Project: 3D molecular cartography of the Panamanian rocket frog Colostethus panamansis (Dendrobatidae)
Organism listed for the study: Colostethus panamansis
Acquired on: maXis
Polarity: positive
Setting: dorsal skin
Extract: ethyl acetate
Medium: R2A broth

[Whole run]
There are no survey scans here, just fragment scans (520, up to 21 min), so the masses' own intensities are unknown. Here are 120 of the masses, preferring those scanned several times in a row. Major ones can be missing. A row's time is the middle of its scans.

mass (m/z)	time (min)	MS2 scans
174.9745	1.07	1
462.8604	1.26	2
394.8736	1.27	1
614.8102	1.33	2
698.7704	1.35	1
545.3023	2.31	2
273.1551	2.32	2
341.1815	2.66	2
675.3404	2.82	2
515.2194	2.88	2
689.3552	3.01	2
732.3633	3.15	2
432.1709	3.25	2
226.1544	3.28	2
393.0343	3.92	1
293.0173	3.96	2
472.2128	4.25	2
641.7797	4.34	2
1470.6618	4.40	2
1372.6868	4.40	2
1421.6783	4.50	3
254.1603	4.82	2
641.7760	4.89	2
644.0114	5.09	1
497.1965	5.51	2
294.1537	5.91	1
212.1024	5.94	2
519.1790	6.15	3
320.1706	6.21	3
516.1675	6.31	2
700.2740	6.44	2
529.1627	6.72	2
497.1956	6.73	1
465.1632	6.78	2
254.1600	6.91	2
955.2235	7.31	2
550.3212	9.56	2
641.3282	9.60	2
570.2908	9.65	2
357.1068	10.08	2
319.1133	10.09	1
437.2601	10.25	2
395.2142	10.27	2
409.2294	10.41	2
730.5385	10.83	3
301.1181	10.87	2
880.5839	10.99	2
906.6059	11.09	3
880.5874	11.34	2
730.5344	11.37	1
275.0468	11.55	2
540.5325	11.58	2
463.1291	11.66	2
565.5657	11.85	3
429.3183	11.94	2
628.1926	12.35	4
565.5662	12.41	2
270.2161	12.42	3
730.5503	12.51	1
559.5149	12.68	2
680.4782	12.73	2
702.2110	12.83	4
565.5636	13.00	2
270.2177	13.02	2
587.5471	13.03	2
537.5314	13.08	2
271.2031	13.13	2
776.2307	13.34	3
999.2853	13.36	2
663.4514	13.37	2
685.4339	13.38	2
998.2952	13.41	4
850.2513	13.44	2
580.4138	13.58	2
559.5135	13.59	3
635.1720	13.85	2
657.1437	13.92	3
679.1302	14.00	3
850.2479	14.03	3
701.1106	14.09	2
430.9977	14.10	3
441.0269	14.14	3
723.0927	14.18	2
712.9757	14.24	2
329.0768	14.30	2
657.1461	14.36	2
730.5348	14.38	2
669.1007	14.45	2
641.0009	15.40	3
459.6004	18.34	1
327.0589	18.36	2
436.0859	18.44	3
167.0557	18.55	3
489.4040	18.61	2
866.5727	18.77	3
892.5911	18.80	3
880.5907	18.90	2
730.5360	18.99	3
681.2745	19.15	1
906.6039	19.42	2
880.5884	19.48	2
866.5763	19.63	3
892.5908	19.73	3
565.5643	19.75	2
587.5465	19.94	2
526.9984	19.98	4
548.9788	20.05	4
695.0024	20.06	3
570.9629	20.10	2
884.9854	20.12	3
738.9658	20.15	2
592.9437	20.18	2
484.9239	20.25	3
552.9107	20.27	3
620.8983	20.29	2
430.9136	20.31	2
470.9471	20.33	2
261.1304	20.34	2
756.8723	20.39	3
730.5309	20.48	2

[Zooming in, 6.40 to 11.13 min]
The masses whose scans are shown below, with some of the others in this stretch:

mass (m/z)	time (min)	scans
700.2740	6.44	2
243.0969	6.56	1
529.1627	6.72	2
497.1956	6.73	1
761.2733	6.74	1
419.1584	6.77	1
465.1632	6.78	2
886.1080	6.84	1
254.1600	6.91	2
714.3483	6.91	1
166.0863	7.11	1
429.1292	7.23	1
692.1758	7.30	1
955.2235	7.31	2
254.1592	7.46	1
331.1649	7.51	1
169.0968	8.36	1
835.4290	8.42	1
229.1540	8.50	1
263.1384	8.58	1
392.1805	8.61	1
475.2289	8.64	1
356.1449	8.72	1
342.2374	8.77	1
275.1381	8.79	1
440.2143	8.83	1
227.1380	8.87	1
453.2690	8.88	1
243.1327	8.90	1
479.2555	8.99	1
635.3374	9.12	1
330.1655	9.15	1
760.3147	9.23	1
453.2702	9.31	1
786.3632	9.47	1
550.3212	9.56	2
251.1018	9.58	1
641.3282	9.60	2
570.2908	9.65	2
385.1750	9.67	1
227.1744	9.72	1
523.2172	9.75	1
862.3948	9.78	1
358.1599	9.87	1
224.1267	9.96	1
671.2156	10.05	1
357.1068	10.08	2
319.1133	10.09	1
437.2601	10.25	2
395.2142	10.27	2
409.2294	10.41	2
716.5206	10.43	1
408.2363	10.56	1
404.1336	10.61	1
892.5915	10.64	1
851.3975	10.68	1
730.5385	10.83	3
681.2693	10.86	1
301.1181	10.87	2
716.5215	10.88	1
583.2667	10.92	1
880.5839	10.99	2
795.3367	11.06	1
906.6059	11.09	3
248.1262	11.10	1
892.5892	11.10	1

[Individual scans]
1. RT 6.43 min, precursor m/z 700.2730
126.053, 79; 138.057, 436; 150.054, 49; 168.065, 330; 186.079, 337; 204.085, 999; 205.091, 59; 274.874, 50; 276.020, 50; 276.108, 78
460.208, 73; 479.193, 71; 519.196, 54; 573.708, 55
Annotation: Ion C27H46N3O18+, likely [M+H]+ of C27H45N3O18; structure open.
Peak formulas, by exact mass:
  138.057: C7H8NO2+
  150.054: C8H8NO2+
  168.065: C8H10NO3+
  204.085: C8H14NO5+
  276.020: C5H10NO12+
  276.108: C11H18NO7+
Ranked candidates for C27H45N3O18 [M+H]+:
  0.47 CC(=O)NC1C(O)OC(CO)C(OC2OC(CO)C(OC3OC(CO)C(O)C(O)C3NC(C)=O)C(OC(C)C(=O)O)C2NC(C)=O)C1O
  0.53 none of these

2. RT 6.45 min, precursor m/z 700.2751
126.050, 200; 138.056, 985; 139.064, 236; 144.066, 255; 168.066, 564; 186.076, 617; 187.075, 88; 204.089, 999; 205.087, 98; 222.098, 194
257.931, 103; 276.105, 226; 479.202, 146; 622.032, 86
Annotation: Ion C27H46N3O18+, likely [M+H]+ of C27H45N3O18; structure open.
Peak formulas, by exact mass:
  138.056: C7H8NO2+
  144.066: C6H10NO3+
  168.066: C8H10NO3+
  186.076: C8H12NO4+
  187.075: C12H11O2+
  205.087: C12H13O3+
  222.098: C8H16NO6+
  479.202: C17H35O15+
Ranked candidates for C27H45N3O18 [M+H]+:
  0.47 CC(=O)NC1C(O)OC(CO)C(OC2OC(CO)C(OC3OC(CO)C(O)C(O)C3NC(C)=O)C(OC(C)C(=O)O)C2NC(C)=O)C1O
  0.53 none of these

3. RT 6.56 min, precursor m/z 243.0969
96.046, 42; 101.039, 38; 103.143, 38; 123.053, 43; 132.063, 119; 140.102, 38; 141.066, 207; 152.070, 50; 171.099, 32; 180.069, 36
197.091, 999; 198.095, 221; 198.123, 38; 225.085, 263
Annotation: Ion C10H15N2O5+, likely [M+H]+ of C10H14N2O5; structure open.
Peak formulas, by exact mass:
  96.046: C5H6NO+
  141.066: C6H9N2O2+
  152.070: C8H10NO2+ (C2H5NO3 lost)
  197.091: C9H13N2O3+ (CH2O2 lost)
  225.085: C10H13N2O4+ (H2O lost)
Ranked candidates for C10H14N2O5 [M+H]+:
  0.13 O=C(O)CCC1NC(=O)C2CC(O)CN2C1=O (in silico)
  0.03 O=C(O)C(O)CC1NC(=O)C2CCCN2C1=O (in silico)
  0.84 none of these

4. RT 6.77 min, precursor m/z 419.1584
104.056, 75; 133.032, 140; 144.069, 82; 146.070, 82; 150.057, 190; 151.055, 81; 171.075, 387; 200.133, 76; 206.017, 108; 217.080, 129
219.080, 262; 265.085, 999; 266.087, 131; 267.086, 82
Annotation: Best formula C22H21F3N2O3 as [M+H]+; not identified further.
Peak formulas, by exact mass:
  150.057: C5H9FNO3+

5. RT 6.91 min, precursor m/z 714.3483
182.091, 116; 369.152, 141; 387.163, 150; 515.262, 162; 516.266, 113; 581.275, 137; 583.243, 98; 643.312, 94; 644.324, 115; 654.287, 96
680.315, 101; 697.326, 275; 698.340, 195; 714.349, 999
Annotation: Mass differences fit NH3 to 697.326. No confident formula. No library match.

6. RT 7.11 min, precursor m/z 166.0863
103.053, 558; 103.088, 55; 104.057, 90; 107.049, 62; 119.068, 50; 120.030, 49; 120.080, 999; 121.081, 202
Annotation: Phenylalanine, NC(Cc1ccccc1)C(=O)O; C9H11NO2, [M+H]+. No standard was run. Class: Carboxylic acids and derivatives.
Peak formulas, by exact mass:
  103.053: C8H7+ (CH5NO2 lost)
  107.049: C7H7O+ (C2H5NO lost)
  120.080: C8H10N+ phenylalanine immonium
Ranked candidates for C9H11NO2 [M+H]+:
  0.91 Phenylalanine, NC(Cc1ccccc1)C(=O)O
  0.09 none of these

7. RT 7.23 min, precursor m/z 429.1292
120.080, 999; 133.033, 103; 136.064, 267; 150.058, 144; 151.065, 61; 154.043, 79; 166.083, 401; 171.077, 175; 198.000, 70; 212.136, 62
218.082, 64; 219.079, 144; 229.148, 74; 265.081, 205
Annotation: Ranked ion formulas (unconfirmed): C13H25N4O10S+ 0.13. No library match.

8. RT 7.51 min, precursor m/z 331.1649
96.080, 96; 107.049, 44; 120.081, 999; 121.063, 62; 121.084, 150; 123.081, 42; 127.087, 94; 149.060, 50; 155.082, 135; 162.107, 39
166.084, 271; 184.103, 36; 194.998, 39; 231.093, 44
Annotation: Ion formula C18H23N2O4+; adduct and structure open.
Peak formulas, by exact mass:
  96.080: C6H10N+
  107.049: C7H7O+
  120.081: C8H10N+
  121.063: C8H9O+
  123.081: C8H11O+
  127.087: C6H11N2O+
  149.060: C9H9O2+
  155.082: C7H11N2O2+
  166.084: C9H12NO2+
  231.093: C16H11N2+

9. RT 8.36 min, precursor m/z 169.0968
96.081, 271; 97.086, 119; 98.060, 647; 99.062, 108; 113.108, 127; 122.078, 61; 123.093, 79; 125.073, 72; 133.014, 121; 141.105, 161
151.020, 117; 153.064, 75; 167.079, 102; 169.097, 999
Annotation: Ion C8H13N2O2+, likely [M+H]+ of C8H12N2O2; structure open.
Peak formulas, by exact mass:
  96.081: C6H10N+ (C2H3NO2 lost)
  98.060: C5H8NO+ (C3H5NO lost)
  113.108: C6H13N2+ (C2O2 lost)
  123.093: C7H11N2+ (CH2O2 lost)
  153.064: C7H9N2O2+ (CH4 lost)
  169.097: C8H13N2O2+ (precursor)
Ranked candidates for C8H12N2O2 [M+H]+:
  0.35 Cyclo(-Ala-Pro), CC1N=C(O)C2CCCN2C1=O
  0.06 CC1C(=O)NC(=O)C2CCCN12
  0.04 4-(dimethylaminomethylidene)piperidine-2,3-dione, CN(C)C=C1CCNC(=O)C1=O
  0.55 none of these

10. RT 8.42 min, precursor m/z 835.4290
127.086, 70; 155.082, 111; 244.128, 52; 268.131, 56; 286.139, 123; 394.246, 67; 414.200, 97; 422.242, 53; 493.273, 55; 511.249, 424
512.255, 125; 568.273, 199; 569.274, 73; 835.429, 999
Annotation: Ion formula probably C37H59N10O12+.
Peak formulas, by exact mass:
  127.086: C6H11N2O+
  155.082: C7H11N2O2+
  835.429: C37H59N10O12+ (precursor)

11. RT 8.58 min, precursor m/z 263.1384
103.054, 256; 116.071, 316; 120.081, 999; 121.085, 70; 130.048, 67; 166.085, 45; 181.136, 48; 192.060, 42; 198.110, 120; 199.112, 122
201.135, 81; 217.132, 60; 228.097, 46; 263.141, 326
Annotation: Ion formula C14H19N2O3+; adduct and structure open.
Peak formulas, by exact mass:
  103.054: C8H7+
  116.071: C5H10NO2+
  120.081: C8H10N+
  166.085: C9H12NO2+ (C5H7NO lost)
  181.136: C10H17N2O+ (C4H2O2 lost)
  217.132: C13H17N2O+ (CH2O2 lost)
  263.141: C14H19N2O3+ (precursor)

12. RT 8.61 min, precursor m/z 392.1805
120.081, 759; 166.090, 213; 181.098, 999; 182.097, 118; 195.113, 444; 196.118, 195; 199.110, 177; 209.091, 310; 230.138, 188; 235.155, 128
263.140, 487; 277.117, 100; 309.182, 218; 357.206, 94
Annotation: Ion formula probably C19H26N3O6+.
Peak formulas, by exact mass:
  120.081: C8H10N+
  181.098: C9H13N2O2+
  182.097: C13H12N+
  195.113: C10H15N2O2+
  209.091: C10H13N2O3+
  230.138: C11H20NO4+
  263.140: C14H19N2O3+
  277.117: C14H17N2O4+
  309.182: C16H25N2O4+ (C3HNO2 lost)

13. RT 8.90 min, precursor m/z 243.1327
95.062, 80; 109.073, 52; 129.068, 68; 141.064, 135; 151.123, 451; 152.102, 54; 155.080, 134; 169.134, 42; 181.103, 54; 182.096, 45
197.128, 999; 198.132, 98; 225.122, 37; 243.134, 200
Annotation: Ion C11H19N2O4+, likely [M+H]+ of C11H18N2O4; structure open. Class: Carboxylic acids and derivatives.
Peak formulas, by exact mass:
  95.062: C5H7N2+
  129.068: C10H9+
  141.064: C6H9N2O2+
  151.123: C9H15N2+ (C2H4O4 lost)
  155.080: C7H11N2O2+ (C4H8O2 lost)
  169.134: C9H17N2O+ (C2H2O3 lost)
  197.128: C10H17N2O2+ (CH2O2 lost)
  243.134: C11H19N2O4+ (precursor)
Ranked candidates for C11H18N2O4 [M+H]+:
  0.11 CC(C)CC(NC(CCC#N)C(=O)O)C(=O)O (in silico)
  0.03 CC(C)CC(NC1=NC(C(=O)O)CC1)C(=O)O (in silico)
  0.86 none of these

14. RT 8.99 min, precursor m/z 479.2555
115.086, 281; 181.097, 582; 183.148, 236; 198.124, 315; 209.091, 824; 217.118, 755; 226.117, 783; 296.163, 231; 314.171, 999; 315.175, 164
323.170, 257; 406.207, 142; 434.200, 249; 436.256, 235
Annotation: Mass differences fit C2H7N to 434.200. Low-mass fragments fit 115.086 C5H11N2O+. No confident formula. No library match.

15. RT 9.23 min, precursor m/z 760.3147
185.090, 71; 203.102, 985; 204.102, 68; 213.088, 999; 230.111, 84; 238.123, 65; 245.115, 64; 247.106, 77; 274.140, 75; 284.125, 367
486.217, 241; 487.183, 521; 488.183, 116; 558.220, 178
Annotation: Ion C34H46N7O13+, likely [M+H]+ of C34H45N7O13; structure open.
Peak formulas, by exact mass:
  204.102: C12H14NO2+
  238.123: C16H16NO+
Ranked candidates for C34H45N7O13 [M+H]+:
  0.17 CC(NC(=O)C(CC(=O)O)NC(=O)C1CCCN1C(=O)C(Cc1ccc(O)cc1)NC(=O)C1CCC(=O)N1)C(=O)N1CCCC1C(=O)NC(CO)C(=O)O (in silico)
  0.83 none of these

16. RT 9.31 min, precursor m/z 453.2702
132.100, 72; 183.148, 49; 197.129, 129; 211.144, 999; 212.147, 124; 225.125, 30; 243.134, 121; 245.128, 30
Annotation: Ion formula probably C22H37N4O6+.
Peak formulas, by exact mass:
  183.148: C10H19N2O+
  197.129: C10H17N2O2+
  211.144: C11H19N2O2+
  243.134: C11H19N2O4+

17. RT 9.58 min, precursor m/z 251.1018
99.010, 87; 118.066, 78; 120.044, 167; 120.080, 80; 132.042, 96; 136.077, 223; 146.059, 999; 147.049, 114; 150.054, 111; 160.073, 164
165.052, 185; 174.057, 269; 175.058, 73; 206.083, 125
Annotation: Ion C12H15N2O4+, likely [M+H]+ of C12H14N2O4; structure open.
Peak formulas, by exact mass:
  118.066: C8H8N+
  120.044: C7H6NO+
  120.080: C8H10N+
  136.077: C8H10NO+
  146.059: C9H8NO+
  150.054: C8H8NO2+
  206.083: C11H12NO3+ (CH3NO lost)

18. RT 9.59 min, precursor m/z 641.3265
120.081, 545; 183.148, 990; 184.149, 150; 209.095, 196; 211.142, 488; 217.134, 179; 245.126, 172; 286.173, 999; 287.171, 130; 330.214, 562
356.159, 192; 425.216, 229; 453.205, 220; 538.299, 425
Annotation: No confident formula. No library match.

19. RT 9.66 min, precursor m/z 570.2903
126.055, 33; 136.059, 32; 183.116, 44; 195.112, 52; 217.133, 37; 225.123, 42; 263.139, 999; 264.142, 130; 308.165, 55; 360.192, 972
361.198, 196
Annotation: Ranked ion formulas (unconfirmed): C28H44NO11+ 0.25. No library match.

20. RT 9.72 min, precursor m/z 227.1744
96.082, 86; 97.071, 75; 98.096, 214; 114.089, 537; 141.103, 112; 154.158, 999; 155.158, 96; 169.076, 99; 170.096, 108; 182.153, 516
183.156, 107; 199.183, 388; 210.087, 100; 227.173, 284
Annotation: Possibly a dimer of the ion at 114.089. Mass differences fit CH3NO to 182.153. Low-mass fragments fit 154.158 C10H20N+, 98.096 C6H12N+, 96.082 C6H10N+. No confident formula. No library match.

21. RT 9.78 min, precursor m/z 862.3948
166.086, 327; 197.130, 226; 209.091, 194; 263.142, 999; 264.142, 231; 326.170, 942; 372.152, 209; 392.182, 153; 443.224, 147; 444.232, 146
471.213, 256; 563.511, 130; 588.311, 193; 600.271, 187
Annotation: Ion C43H56N7O12+, likely [M+H]+ of C43H55N7O12; structure open. This scan alone may not settle the call.
Peak formulas, by exact mass:
  166.086: C9H12NO2+
  197.130: C10H17N2O2+
  209.091: C10H13N2O3+

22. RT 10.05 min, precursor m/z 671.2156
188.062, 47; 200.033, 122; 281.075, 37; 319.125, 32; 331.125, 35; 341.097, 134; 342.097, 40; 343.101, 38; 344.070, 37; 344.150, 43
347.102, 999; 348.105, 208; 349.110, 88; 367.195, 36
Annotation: No confident formula. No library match.

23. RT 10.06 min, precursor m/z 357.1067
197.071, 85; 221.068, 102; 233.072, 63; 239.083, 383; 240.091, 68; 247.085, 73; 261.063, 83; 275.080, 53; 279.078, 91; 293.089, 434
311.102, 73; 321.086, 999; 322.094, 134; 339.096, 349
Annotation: Mass differences fit H2O to 339.096, 2 H2O to 321.086, CH2O2 + H2O to 293.089. Ranked ion formulas (unconfirmed): C18H17N2O6+ 0.80. The first would be C18H16N2O6 as [M+H]+. Assuming C18H17N2O6+: fragment formulas: 339.096 C18H15N2O5+, 321.086 C18H13N2O4+, 311.102 C17H15N2O4+, 279.078 C16H11N2O3+, 275.080 C17H11N2O2+, 247.085 C16H11N2O+, 239.083 C14H11N2O2+, 233.072 C15H9N2O+, 197.071 C12H9N2O+. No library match.

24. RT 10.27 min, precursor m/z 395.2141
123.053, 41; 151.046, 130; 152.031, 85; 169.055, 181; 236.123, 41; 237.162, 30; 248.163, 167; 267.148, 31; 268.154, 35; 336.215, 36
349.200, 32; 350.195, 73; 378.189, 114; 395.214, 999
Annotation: Mass differences fit NH3 to 378.189, CH3NO to 350.195. No confident formula. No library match.

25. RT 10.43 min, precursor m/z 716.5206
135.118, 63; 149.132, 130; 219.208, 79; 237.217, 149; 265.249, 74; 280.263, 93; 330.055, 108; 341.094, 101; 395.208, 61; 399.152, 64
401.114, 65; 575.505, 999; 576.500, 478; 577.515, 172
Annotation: Fragments are those of a phosphatidylethanolamine. Mass fits PE 34:2, C39H74NO8P, as [M+H]+.
Peak formulas, by exact mass:
  135.118: C10H15+
  149.132: C11H17+
  265.249: C18H33O+
  280.263: C18H34NO+
  575.505: C37H67O4+
  576.500: C36H66NO4+

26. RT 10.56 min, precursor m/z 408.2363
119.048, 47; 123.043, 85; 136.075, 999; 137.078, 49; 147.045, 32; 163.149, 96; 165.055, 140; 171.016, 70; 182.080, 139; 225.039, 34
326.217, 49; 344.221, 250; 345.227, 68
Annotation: Ion C22H34NO6+, likely [M+H]+ of C22H33NO6; structure open.
Peak formulas, by exact mass:
  119.048: C8H7O+
  123.043: C7H7O2+
  136.075: C8H10NO+
  163.149: C12H19+
  165.055: C9H9O3+
  182.080: C9H12NO3+
  344.221: C21H30NO3+ (CH2O2 + H2O lost)
Ranked candidates for C22H33NO6 [M+H]+:
  0.13 O=C(O)CCCCCCCCCCCC(=O)NC(Cc1ccc(O)cc1)C(=O)O (in silico)
  0.87 none of these

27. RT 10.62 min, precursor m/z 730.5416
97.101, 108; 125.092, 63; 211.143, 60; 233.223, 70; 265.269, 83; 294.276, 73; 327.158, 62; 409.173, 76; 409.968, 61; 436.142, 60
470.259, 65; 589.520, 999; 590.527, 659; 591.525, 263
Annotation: Lipid: PE 35:2 (C40H76NO8P, [M+H]+).
Peak formulas, by exact mass:
  97.101: C7H13+
  294.276: C19H36NO+
  589.520: C38H69O4+
  590.527: C34H73NO4P+

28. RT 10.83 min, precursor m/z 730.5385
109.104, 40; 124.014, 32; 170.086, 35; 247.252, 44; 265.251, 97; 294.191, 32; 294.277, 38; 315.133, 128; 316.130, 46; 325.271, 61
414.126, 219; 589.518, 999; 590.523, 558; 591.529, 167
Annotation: [M+H]+ of PE 35:2, C40H76NO8P (rule-based lipid annotation).
Peak formulas, by exact mass:
  265.251: C18H33O+
  325.271: C20H37O3+
  589.518: C38H69O4+
  590.523: C34H73NO4P+

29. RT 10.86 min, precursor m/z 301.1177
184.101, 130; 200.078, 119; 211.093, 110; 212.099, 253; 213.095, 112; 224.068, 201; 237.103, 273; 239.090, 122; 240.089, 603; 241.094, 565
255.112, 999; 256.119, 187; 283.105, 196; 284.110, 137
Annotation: Ion formula probably C16H17N2O4+.
Peak formulas, by exact mass:
  224.068: C14H10NO2+ (C2H7NO2 lost)
  237.103: C15H13N2O+ (CH2O2 + H2O lost)
  255.112: C15H15N2O2+ (CH2O2 lost)
  283.105: C16H15N2O3+ (H2O lost)

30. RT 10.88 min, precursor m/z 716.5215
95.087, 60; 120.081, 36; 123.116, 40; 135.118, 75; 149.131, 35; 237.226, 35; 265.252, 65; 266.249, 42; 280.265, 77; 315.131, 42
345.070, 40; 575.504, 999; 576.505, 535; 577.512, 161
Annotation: phosphatidylethanolamine; PE 34:2; C39H74NO8P; [M+H]+.
Peak formulas, by exact mass:
  95.087: C7H11+
  135.118: C10H15+
  265.252: C18H33O+
  266.249: C17H32NO+
  280.265: C18H34NO+
  575.504: C37H67O4+

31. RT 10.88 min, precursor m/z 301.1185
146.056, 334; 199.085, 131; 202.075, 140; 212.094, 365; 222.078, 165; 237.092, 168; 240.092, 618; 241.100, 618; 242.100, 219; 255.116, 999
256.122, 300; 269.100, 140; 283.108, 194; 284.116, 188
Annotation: Ion formula probably C16H17N2O4+.
Peak formulas, by exact mass:
  222.078: C11H12NO4+ (C5H5N lost)
  241.100: C14H13N2O2+ (C2H4O2 lost)
  255.116: C15H15N2O2+ (CH2O2 lost)
  283.108: C16H15N2O3+ (H2O lost)

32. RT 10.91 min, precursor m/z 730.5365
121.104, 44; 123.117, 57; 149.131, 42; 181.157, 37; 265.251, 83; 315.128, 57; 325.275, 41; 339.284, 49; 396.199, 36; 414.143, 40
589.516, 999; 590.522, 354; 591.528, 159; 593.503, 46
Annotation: Lipid: PE 35:2 (C40H76NO8P, [M+H]+).
Peak formulas, by exact mass:
  123.117: C9H15+
  149.131: C11H17+
  265.251: C18H33O+
  325.275: C20H37O3+
  589.516: C38H69O4+

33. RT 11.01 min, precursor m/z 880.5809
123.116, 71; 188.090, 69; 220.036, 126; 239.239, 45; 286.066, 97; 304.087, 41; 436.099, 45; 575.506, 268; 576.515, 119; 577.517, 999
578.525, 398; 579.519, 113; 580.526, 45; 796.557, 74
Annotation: Ion formula probably C45H87NO13P+. This scan alone may not settle the call.
Peak formulas, by exact mass:
  123.116: C9H15+
  188.090: C8H14NO4+
  220.036: C7H11NO5P+
  239.239: C16H31O+
  575.506: C37H67O4+
  578.525: C33H73NO4P+

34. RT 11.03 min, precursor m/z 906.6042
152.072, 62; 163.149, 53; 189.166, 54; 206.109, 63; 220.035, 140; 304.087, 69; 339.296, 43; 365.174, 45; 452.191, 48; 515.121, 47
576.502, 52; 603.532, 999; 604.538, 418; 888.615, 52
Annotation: Ion formula probably C47H89NO13P+.
Peak formulas, by exact mass:
  152.072: C8H10NO2+
  163.149: C12H19+
  189.166: C14H21+
  220.035: C7H11NO5P+
  576.502: C36H66NO4+

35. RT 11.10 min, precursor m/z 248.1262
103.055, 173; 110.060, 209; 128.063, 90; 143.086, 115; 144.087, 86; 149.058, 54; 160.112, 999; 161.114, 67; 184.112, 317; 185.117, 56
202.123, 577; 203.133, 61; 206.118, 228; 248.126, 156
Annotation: Ion C14H18NO3+, likely [M+H]+ of C14H17NO3; structure open.
Peak formulas, by exact mass:
  103.055: C8H7+
  110.060: C6H8NO+
  143.086: C11H11+
  149.058: C9H9O2+ (C5H9NO lost)
  160.112: C11H14N+ (C3H4O3 lost)
  184.112: C13H14N+ (CH2O2 + H2O lost)
  202.123: C13H16NO+ (CH2O2 lost)
  206.118: C12H16NO2+ (C2H2O lost)
  248.126: C14H18NO3+ (precursor)
Ranked candidates for C14H17NO3 [M+H]+:
  0.45 2-(4-oxopent-2-en-2-ylamino)-3-phenylpropanoic acid, CC(=O)C=C(C)NC(Cc1ccccc1)C(=O)O
  0.55 none of these

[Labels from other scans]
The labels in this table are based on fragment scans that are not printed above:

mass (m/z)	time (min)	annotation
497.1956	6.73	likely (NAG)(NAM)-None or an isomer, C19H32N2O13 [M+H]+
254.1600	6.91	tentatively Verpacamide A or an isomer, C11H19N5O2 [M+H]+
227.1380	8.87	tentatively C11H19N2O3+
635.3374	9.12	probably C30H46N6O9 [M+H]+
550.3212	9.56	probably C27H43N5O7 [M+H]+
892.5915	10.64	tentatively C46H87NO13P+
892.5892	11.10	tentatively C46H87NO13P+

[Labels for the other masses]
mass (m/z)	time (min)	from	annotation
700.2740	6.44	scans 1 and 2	probably C27H45N3O18 [M+H]+
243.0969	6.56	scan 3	probably C10H14N2O5 [M+H]+
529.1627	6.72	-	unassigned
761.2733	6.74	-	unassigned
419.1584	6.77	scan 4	probably C22H21F3N2O3 [M+H]+
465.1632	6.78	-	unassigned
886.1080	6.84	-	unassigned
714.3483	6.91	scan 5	unassigned
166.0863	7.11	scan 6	Phenylalanine, C9H11NO2 [M+H]+
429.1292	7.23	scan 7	unassigned
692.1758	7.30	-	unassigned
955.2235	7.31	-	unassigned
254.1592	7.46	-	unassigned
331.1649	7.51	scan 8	C18H23N2O4+
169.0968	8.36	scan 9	probably C8H12N2O2 [M+H]+
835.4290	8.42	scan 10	tentatively C37H59N10O12+
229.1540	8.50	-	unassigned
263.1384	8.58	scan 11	C14H19N2O3+
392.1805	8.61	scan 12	tentatively C19H26N3O6+
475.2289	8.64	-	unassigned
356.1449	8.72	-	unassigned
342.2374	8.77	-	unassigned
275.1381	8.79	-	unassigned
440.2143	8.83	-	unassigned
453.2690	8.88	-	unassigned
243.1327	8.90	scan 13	probably C11H18N2O4 [M+H]+
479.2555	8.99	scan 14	unassigned
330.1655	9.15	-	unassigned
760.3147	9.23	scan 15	probably C34H45N7O13 [M+H]+
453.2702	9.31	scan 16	tentatively C22H37N4O6+
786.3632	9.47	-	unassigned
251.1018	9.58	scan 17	probably C12H14N2O4 [M+H]+
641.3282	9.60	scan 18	unassigned
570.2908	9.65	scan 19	unassigned
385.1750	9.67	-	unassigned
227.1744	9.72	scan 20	unassigned
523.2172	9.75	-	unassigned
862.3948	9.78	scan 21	probably C43H55N7O12 [M+H]+
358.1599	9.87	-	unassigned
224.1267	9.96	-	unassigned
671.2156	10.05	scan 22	unassigned
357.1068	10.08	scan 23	unassigned
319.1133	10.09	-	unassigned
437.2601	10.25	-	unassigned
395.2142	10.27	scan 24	unassigned
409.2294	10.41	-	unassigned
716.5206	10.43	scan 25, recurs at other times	PE 34:2, C39H74NO8P [M+H]+ (perhaps background, or a peak's tail)
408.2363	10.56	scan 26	probably C22H33NO6 [M+H]+
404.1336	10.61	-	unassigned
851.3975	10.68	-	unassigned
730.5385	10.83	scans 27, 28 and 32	PE 35:2, C40H76NO8P [M+H]+
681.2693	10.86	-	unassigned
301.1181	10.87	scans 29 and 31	tentatively C16H17N2O4+
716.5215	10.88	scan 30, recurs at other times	PE 34:2, C39H74NO8P [M+H]+ (perhaps background, or a peak's tail)
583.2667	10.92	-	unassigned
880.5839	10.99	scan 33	tentatively C45H87NO13P+
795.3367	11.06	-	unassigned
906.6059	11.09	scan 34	tentatively C47H89NO13P+
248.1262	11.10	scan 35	probably C14H17NO3 [M+H]+